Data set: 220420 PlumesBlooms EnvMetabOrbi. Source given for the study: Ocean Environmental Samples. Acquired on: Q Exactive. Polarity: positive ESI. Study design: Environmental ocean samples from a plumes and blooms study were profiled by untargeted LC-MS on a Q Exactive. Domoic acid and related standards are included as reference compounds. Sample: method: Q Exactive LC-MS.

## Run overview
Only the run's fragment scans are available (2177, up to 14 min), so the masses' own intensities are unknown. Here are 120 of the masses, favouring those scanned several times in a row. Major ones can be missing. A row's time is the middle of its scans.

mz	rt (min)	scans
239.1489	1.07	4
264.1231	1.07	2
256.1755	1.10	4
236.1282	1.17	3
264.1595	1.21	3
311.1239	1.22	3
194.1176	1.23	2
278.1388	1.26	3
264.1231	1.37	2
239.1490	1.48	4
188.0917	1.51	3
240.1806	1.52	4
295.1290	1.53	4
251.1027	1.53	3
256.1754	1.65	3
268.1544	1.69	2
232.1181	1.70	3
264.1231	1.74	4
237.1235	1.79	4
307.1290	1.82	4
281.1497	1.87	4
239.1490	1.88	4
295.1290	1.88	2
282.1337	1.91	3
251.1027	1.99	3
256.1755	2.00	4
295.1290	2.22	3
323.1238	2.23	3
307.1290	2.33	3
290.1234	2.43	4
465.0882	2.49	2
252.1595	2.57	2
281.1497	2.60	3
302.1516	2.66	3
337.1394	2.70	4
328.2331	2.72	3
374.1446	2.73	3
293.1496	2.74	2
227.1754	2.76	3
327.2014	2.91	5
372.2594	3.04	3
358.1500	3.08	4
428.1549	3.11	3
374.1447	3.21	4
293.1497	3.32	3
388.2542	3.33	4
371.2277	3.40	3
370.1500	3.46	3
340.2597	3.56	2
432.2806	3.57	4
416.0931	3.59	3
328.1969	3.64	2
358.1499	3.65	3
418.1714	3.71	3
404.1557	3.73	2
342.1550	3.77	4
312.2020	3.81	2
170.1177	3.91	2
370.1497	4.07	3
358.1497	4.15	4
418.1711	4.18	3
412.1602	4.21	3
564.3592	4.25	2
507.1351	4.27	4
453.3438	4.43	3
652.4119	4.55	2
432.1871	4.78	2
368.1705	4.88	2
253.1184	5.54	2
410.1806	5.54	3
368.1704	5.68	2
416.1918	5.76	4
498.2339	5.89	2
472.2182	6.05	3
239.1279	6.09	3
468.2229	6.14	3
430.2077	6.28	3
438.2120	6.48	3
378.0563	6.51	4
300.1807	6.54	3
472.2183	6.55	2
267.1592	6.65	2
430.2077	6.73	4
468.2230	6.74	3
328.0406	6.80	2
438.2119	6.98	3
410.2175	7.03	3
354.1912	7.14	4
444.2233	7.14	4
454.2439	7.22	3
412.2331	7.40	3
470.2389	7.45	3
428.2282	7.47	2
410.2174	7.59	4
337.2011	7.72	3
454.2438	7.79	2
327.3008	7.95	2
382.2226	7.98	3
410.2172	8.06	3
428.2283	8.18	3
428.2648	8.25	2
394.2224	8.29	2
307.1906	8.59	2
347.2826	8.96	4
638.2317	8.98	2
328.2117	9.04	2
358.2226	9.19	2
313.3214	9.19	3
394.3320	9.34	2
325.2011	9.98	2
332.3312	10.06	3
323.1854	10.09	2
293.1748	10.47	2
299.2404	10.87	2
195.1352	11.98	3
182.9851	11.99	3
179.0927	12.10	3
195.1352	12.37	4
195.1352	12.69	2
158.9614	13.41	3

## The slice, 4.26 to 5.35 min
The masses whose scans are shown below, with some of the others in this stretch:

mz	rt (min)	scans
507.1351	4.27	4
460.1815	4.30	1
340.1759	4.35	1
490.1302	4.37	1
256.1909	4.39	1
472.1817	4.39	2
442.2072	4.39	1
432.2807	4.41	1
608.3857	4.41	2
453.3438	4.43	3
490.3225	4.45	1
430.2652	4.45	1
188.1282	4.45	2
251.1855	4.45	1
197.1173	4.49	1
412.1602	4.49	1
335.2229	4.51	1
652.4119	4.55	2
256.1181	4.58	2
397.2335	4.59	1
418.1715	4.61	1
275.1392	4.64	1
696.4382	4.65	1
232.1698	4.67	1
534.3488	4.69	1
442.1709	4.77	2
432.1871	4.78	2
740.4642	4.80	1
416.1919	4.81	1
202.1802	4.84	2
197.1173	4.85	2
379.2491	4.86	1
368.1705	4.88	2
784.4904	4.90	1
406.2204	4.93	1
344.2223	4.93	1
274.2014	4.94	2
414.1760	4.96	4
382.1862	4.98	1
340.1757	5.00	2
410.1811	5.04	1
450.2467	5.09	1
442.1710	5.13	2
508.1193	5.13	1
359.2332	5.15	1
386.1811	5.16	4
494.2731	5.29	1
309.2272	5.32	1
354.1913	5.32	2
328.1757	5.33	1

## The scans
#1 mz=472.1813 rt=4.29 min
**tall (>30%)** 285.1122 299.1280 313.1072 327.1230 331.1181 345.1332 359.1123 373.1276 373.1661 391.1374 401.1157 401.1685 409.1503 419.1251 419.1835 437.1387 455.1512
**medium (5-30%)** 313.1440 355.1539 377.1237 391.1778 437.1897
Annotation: The ion is C21H30NO11+. Estimated probability 1.00.
Peak formulas, by exact mass:
- 299.1280: C18H19O4+
- 313.1072: C18H17O5+
- 313.1440: C19H21O4+
- 327.1230: C19H19O5+
- 331.1181: C18H19O6+
- 345.1332: C19H21O6+
- 359.1123: C19H19O7+
- 373.1276: C20H21O7+
- 377.1237: C19H21O8+
- 401.1685: C18H27NO9+•
- 409.1503: C20H25O9+ (CH5NO2 lost)

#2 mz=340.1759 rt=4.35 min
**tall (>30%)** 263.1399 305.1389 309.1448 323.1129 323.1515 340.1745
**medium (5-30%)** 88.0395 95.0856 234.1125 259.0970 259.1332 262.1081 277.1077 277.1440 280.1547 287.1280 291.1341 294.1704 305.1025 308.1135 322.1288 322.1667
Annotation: The ion is C17H26NO6+. Estimated probability 1.00.
Peak formulas, by exact mass:
- 95.0856: C7H11+
- 234.1125: C13H16NO3+
- 259.0970: C15H15O4+
- 259.1332: C16H19O3+
- 262.1081: C14H16NO4+
- 277.1077: C15H17O5+
- 277.1440: C16H21O4+ (CH5NO2 lost)
- 280.1547: C15H22NO4+ (C2H4O2 lost)
- 287.1280: C17H19O4+ (2 H2O + NH3 lost)
- 294.1704: C16H24NO4+ (CH2O2 lost)
- 305.1389: C17H21O5+ (H2O + NH3 lost)
- 340.1745: precursor

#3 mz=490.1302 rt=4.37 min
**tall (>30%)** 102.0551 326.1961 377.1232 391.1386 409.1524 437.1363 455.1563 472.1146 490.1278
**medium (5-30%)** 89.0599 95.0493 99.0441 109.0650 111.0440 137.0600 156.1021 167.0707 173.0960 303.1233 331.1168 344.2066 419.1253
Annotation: By mass alone: 167.0707 C9H11O3+, 156.1021 C8H14NO2+, 137.0600 C8H9O2+, 111.0440 C6H7O2+, 109.0650 C7H9O+, 102.0551 C4H8NO2+, 99.0441 C5H7O2+, 95.0493 C6H7O+, 89.0599 C4H9O2+. Often a marker: 89.0599 (polyethylene glycol unit); isomers are possible. No formula scored well. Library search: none.

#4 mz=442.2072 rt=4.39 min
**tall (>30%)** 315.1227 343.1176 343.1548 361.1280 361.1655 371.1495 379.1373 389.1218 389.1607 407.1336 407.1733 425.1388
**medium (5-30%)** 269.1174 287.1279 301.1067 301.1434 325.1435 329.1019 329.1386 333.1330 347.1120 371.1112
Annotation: C21H32NO9+; most likely C21H28O9 as [M+NH4]+. No structure assigned. Estimated probability 0.92.
Peak formulas, by exact mass:
- 301.1434: C18H21O4+
- 315.1227: C18H19O5+
- 325.1435: C20H21O4+
- 329.1019: C18H17O6+
- 329.1386: C19H21O5+
- 333.1330: C18H21O6+
- 343.1176: C19H19O6+
- 343.1548: C20H23O5+
- 347.1120: C18H19O7+
- 361.1280: C19H21O7+
- 361.1655: C20H25O6+
- 371.1495: C21H23O6+
- 389.1607: C21H25O7+ (2 H2O + NH3 lost)

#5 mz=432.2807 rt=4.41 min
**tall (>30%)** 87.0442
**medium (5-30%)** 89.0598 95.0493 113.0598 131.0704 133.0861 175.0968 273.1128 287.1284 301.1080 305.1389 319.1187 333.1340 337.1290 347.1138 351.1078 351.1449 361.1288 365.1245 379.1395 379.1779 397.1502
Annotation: Likely Nonaethylene glycol, OCCOCCOCCOCCOCCOCCOCCOCCOCCO or a close isomer (C18H38O10, [M+NH4]+). Estimated probability 0.78.
Candidates for C18H38O10 [M+NH4]+, with the chance of each:
- Nonaethylene glycol, OCCOCCOCCOCCOCCOCCOCCOCCOCCO 0.28
- none of these 0.72
Peak formulas, by exact mass:
- 87.0442: C4H7O2+
- 89.0598: C4H9O2+
- 95.0493: C6H7O+
- 113.0598: C6H9O2+
- 131.0704: C6H11O3+
- 133.0861: C6H13O3+
- 175.0968: C8H15O4+

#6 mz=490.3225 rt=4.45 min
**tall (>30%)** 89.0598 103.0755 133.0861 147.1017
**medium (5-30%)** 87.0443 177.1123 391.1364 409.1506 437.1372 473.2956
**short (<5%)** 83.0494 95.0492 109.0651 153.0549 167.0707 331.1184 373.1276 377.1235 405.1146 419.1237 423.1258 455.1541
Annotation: Likely COCCOCCOCCOCCOCCOCCOCCOCCOCCOCCO (C21H44O11, [M+NH4]+). Estimated probability 0.73.
Candidates for C21H44O11 [M+NH4]+, with the chance of each:
- COCCOCCOCCOCCOCCOCCOCCOCCOCCOCCO 0.73
- none of these 0.27
Peak formulas, by exact mass:
- 87.0443: C4H7O2+
- 89.0598: C4H9O2+
- 103.0755: C5H11O2+ from *CCOCCOC
- 109.0651: C7H9O+
- 133.0861: C6H13O3+
- 147.1017: C7H15O3+ from *CCOCCOCCOC
- 177.1123: C8H17O4+
- 473.2956: C21H45O11+ (NH3 lost)

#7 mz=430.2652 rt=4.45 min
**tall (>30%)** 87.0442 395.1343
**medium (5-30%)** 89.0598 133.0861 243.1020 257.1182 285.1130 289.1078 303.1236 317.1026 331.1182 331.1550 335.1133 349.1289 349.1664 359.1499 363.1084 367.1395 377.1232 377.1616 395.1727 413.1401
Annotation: Tentative composition C18H40NO10+. This scan alone may not settle the call. Much of the strong signal is not assigned to this ion.

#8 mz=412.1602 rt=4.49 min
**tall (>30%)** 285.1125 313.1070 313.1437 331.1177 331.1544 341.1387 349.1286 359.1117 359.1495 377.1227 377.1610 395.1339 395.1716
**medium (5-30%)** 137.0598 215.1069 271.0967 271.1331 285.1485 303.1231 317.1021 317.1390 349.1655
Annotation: C19H26NO9+; most likely C19H22O9 as [M+NH4]+. No structure assigned. Estimated probability 0.90.
Peak formulas, by exact mass:
- 137.0598: C8H9O2+
- 215.1069: C14H15O2+
- 271.0967: C16H15O4+
- 271.1331: C17H19O3+
- 285.1125: C17H17O4+
- 285.1485: C18H21O3+
- 303.1231: C17H19O5+
- 313.1070: C18H17O5+
- 317.1021: C17H17O6+
- 317.1390: C18H21O5+ (CH5NO4 lost)
- 331.1177: C18H19O6+
- 349.1286: C18H21O7+ (CH5NO2 lost)
- 377.1227: C19H21O8+ (H2O + NH3 lost)
- 395.1339: C19H23O9+ (NH3 lost)

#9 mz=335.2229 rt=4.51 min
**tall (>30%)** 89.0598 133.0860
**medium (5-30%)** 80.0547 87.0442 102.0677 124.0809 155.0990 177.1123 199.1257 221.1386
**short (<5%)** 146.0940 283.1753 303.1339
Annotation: C20H31O4+; most likely C20H30O4 as [M+H]+. No structure assigned. Estimated probability 0.78.
Candidates for C20H30O4 [M+H]+, with the chance of each:
- Prostaglandin J2, CCCCCC(O)C=CC1C(=O)C=CC1CC=CCCCC(=O)O 0.28
- none of these 0.72
Peak formulas, by exact mass:
- 87.0442: C4H7O2+

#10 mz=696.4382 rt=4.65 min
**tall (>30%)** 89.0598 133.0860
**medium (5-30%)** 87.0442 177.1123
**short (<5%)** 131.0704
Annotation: Likely HO-PEG15-OH, OCCOCCOCCOCCOCCOCCOCCOCCOCCOCCOCCOCCOCCOCCOCCO (C30H62O16, [M+NH4]+). Estimated probability 0.89.
Candidates for C30H62O16 [M+NH4]+, with the chance of each:
- HO-PEG15-OH, OCCOCCOCCOCCOCCOCCOCCOCCOCCOCCOCCOCCOCCOCCOCCO 0.89
- none of these 0.11
Peak formulas, by exact mass:
- 87.0442: C4H7O2+
- 89.0598: C4H9O2+ from *CCOCCO
- 131.0704: C6H11O3+
- 133.0860: C6H13O3+ from *CCOCCOCCO
- 177.1123: C8H17O4+ from *CCOCCOCCOCCO

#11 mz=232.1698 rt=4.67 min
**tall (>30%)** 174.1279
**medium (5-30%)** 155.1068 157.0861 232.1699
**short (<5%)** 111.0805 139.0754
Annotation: C15H22NO+; most likely C15H21NO as [M+H]+. No structure assigned. Estimated probability 0.77.
Peak formulas, by exact mass:
- 174.1279: C12H16N+ (C3H6O lost)
- 232.1699: precursor

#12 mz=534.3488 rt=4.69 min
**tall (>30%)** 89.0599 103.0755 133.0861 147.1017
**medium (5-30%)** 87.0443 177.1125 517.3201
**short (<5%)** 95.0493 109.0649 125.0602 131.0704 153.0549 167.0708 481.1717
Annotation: Likely COCCOCCOCCOCCOCCOCCOCCOCCOCCOCCOCCO (C23H48O12, [M+NH4]+). Estimated probability 0.75.
Candidates for C23H48O12 [M+NH4]+, with the chance of each:
- COCCOCCOCCOCCOCCOCCOCCOCCOCCOCCOCCO 0.75
- none of these 0.25
Peak formulas, by exact mass:
- 87.0443: C4H7O2+
- 89.0599: C4H9O2+
- 95.0493: C6H7O+
- 103.0755: C5H11O2+ from *CCOCCOC
- 133.0861: C6H13O3+
- 147.1017: C7H15O3+ from *CCOCCOCCOC
- 177.1125: C8H17O4+

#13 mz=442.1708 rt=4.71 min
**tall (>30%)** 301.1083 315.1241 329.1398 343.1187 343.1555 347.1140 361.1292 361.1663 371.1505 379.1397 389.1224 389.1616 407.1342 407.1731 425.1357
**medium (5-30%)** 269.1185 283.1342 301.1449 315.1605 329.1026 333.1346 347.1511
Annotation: C20H28NO10+; most likely C20H24O10 as [M+NH4]+. No structure assigned.

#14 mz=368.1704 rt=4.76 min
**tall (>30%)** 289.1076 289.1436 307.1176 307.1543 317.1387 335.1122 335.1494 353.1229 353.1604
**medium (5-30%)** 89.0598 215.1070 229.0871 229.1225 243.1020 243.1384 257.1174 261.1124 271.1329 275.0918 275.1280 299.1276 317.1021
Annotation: Tentative composition C18H26NO7+. Estimated probability 0.81.
Peak formulas, by exact mass:
- 89.0598: C4H9O2+
- 215.1070: C14H15O2+
- 229.1225: C15H17O2+
- 243.1020: C15H15O3+
- 243.1384: C16H19O2+
- 257.1174: C16H17O3+
- 261.1124: C15H17O4+
- 271.1329: C17H19O3+
- 275.0918: C15H15O5+
- 275.1280: C16H19O4+ (C2H7NO3 lost)
- 289.1076: C16H17O5+
- 289.1436: C17H21O4+ (CH5NO3 lost)
- 307.1176: C16H19O6+ (C2H7NO lost)
- 307.1543: C17H23O5+ (CH3NO2 lost)

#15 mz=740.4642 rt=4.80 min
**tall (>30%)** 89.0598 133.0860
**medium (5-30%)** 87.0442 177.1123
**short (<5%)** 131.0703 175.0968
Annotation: Likely HO-PEG16-OH, OCCOCCOCCOCCOCCOCCOCCOCCOCCOCCOCCOCCOCCOCCOCCOCCO (C32H66O17, [M+NH4]+). Estimated probability 0.84.
Candidates for C32H66O17 [M+NH4]+, with the chance of each:
- HO-PEG16-OH, OCCOCCOCCOCCOCCOCCOCCOCCOCCOCCOCCOCCOCCOCCOCCOCCO 0.84
- none of these 0.16
Peak formulas, by exact mass:
- 87.0442: C4H7O2+
- 89.0598: C4H9O2+ from *CCOCCO
- 131.0703: C6H11O3+
- 133.0860: C6H13O3+ from *CCOCCOCCO
- 177.1123: C8H17O4+ from *CCOCCOCCOCCO

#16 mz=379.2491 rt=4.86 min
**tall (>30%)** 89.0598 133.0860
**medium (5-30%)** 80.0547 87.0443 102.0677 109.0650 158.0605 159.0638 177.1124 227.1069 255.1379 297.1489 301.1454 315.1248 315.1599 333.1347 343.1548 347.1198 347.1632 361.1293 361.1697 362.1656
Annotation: Tentative composition C22H35O5+. This scan alone may not settle the call.

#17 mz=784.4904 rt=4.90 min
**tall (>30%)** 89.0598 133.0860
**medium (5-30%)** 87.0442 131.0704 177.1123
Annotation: Likely HO-PEG17-OH, OCCOCCOCCOCCOCCOCCOCCOCCOCCOCCOCCOCCOCCOCCOCCOCCOCCO (C34H70O18, [M+NH4]+). Estimated probability 0.87. Likely class: Organooxygen compounds.
Candidates for C34H70O18 [M+NH4]+, with the chance of each:
- HO-PEG17-OH, OCCOCCOCCOCCOCCOCCOCCOCCOCCOCCOCCOCCOCCOCCOCCOCCOCCO 0.87
- none of these 0.13
Peak formulas, by exact mass:
- 87.0442: C4H7O2+
- 89.0598: C4H9O2+ from *CCOCCO
- 131.0704: C6H11O3+
- 133.0860: C6H13O3+ from *CCOCCOCCO
- 177.1123: C8H17O4+ from *CCOCCOCCOCCO

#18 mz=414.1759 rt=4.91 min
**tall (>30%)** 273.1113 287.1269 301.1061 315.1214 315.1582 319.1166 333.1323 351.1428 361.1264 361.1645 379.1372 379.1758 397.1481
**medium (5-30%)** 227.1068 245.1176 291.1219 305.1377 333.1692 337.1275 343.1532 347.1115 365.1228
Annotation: C19H28NO9+; most likely C19H24O9 as [M+NH4]+. No structure assigned.

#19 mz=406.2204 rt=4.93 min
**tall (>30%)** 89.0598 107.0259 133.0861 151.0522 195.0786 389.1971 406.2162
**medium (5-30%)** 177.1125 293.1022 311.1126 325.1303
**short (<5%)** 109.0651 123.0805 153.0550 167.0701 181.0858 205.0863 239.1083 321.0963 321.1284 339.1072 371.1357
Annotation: Tentatively OCCOCCOCCOCCOCCOCCOCCOCCCl (C16H33ClO8, [M+NH4]+). Estimated probability 0.66.
Candidates for C16H33ClO8 [M+NH4]+, with the chance of each:
- OCCOCCOCCOCCOCCOCCOCCOCCCl 0.66
- none of these 0.34
Peak formulas, by exact mass:
- 89.0598: C4H9O2+
- 107.0259: C4H8ClO+
- 133.0861: C6H13O3+
- 151.0522: C6H12ClO2+
- 167.0701: C9H11O3+
- 177.1125: C8H17O4+
- 195.0786: C8H16ClO3+
- 406.2162: precursor

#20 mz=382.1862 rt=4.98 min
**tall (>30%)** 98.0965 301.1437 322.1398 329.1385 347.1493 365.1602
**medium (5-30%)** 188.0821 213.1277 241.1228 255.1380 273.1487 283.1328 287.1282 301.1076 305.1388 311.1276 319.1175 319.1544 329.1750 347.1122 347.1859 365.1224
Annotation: The ion is C19H28NO7+. Estimated probability 1.00.
Peak formulas, by exact mass:
- 213.1277: C15H17O+
- 241.1228: C16H17O2+
- 255.1380: C17H19O2+
- 273.1487: C17H21O3+
- 283.1328: C18H19O3+
- 287.1282: C17H19O4+
- 301.1076: C17H17O5+
- 301.1437: C18H21O4+
- 305.1388: C17H21O5+ (C2H7NO2 lost)
- 311.1276: C19H19O4+
- 319.1175: C17H19O6+
- 319.1544: C18H23O5+ (CH5NO2 lost)
- 329.1385: C19H21O5+ (2 H2O + NH3 lost)
- 347.1493: C19H23O6+ (H2O + NH3 lost)
- 365.1602: C19H25O7+ (NH3 lost)

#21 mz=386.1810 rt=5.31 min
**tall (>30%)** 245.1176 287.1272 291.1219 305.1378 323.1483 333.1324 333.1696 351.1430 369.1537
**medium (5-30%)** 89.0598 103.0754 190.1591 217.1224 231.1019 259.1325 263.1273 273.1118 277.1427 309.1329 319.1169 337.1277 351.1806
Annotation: The ion is C18H28NO8+. Estimated probability 1.00.
Peak formulas, by exact mass:
- 89.0598: C4H9O2+
- 103.0754: C5H11O2+
- 190.1591: C13H20N+
- 217.1224: C14H17O2+
- 245.1176: C15H17O3+
- 259.1325: C16H19O3+
- 263.1273: C15H19O4+
- 273.1118: C16H17O4+
- 277.1427: C16H21O4+
- 287.1272: C17H19O4+
- 291.1219: C16H19O5+
- 305.1378: C17H21O5+
- 309.1329: C16H21O6+ (C2H7NO2 lost)
- 319.1169: C17H19O6+
- 323.1483: C17H23O6+ (CH5NO2 lost)
- 337.1277: C17H21O7+
- 369.1537: C18H25O8+ (NH3 lost)

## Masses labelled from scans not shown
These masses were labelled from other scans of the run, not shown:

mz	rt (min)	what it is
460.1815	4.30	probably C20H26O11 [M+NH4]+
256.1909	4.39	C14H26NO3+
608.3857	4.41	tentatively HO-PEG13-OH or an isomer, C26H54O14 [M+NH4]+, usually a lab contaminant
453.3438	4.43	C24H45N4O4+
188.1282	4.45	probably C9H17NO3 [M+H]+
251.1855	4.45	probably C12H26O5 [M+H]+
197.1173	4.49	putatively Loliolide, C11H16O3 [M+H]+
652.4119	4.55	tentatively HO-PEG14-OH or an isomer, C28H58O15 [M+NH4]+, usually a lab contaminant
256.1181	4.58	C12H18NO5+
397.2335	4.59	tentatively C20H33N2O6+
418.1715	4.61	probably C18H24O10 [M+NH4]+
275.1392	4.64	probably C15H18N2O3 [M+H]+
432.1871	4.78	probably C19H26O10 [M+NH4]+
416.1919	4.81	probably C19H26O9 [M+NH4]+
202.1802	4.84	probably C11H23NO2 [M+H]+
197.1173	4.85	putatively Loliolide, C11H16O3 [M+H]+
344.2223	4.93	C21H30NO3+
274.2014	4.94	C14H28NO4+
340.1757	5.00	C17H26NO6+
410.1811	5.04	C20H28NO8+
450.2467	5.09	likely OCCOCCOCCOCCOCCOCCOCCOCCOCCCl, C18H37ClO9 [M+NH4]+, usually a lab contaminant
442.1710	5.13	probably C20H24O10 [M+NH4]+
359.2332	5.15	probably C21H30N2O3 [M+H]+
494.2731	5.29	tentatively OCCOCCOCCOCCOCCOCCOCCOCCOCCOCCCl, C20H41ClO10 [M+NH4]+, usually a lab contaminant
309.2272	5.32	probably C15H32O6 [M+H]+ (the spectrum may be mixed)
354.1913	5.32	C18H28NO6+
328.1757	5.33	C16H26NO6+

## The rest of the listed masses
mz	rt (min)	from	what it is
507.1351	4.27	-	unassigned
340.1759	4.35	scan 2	C17H26NO6+
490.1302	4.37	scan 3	unassigned
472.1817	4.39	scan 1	C21H30NO11+
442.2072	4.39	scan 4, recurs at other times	probably C21H28O9 [M+NH4]+ (perhaps background, or a peak's tail)
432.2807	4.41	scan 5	likely Nonaethylene glycol or an isomer, C18H38O10 [M+NH4]+, usually a lab contaminant
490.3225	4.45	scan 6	likely COCCOCCOCCOCCOCCOCCOCCOCCOCCOCCO, C21H44O11 [M+NH4]+, usually a lab contaminant
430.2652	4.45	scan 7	tentatively C18H40NO10+ (the spectrum may be mixed)
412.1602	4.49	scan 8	probably C19H22O9 [M+NH4]+
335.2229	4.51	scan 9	probably C20H30O4 [M+H]+
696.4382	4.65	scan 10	likely HO-PEG15-OH, C30H62O16 [M+NH4]+, usually a lab contaminant
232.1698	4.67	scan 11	probably C15H21NO [M+H]+
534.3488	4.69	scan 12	likely COCCOCCOCCOCCOCCOCCOCCOCCOCCOCCOCCO, C23H48O12 [M+NH4]+, usually a lab contaminant
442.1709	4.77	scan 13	probably C20H24O10 [M+NH4]+
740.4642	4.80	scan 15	likely HO-PEG16-OH, C32H66O17 [M+NH4]+, usually a lab contaminant
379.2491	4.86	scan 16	tentatively C22H35O5+
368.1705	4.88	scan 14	tentatively C18H26NO7+
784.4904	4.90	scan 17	likely HO-PEG17-OH, C34H70O18 [M+NH4]+, usually a lab contaminant
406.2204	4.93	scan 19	tentatively OCCOCCOCCOCCOCCOCCOCCOCCCl, C16H33ClO8 [M+NH4]+, usually a lab contaminant
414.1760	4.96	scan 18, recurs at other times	probably C19H24O9 [M+NH4]+ (perhaps background, or a peak's tail)
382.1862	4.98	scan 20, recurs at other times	C19H28NO7+ (perhaps background, or a peak's tail)
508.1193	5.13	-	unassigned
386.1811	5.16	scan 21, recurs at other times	C18H28NO8+ (perhaps background, or a peak's tail)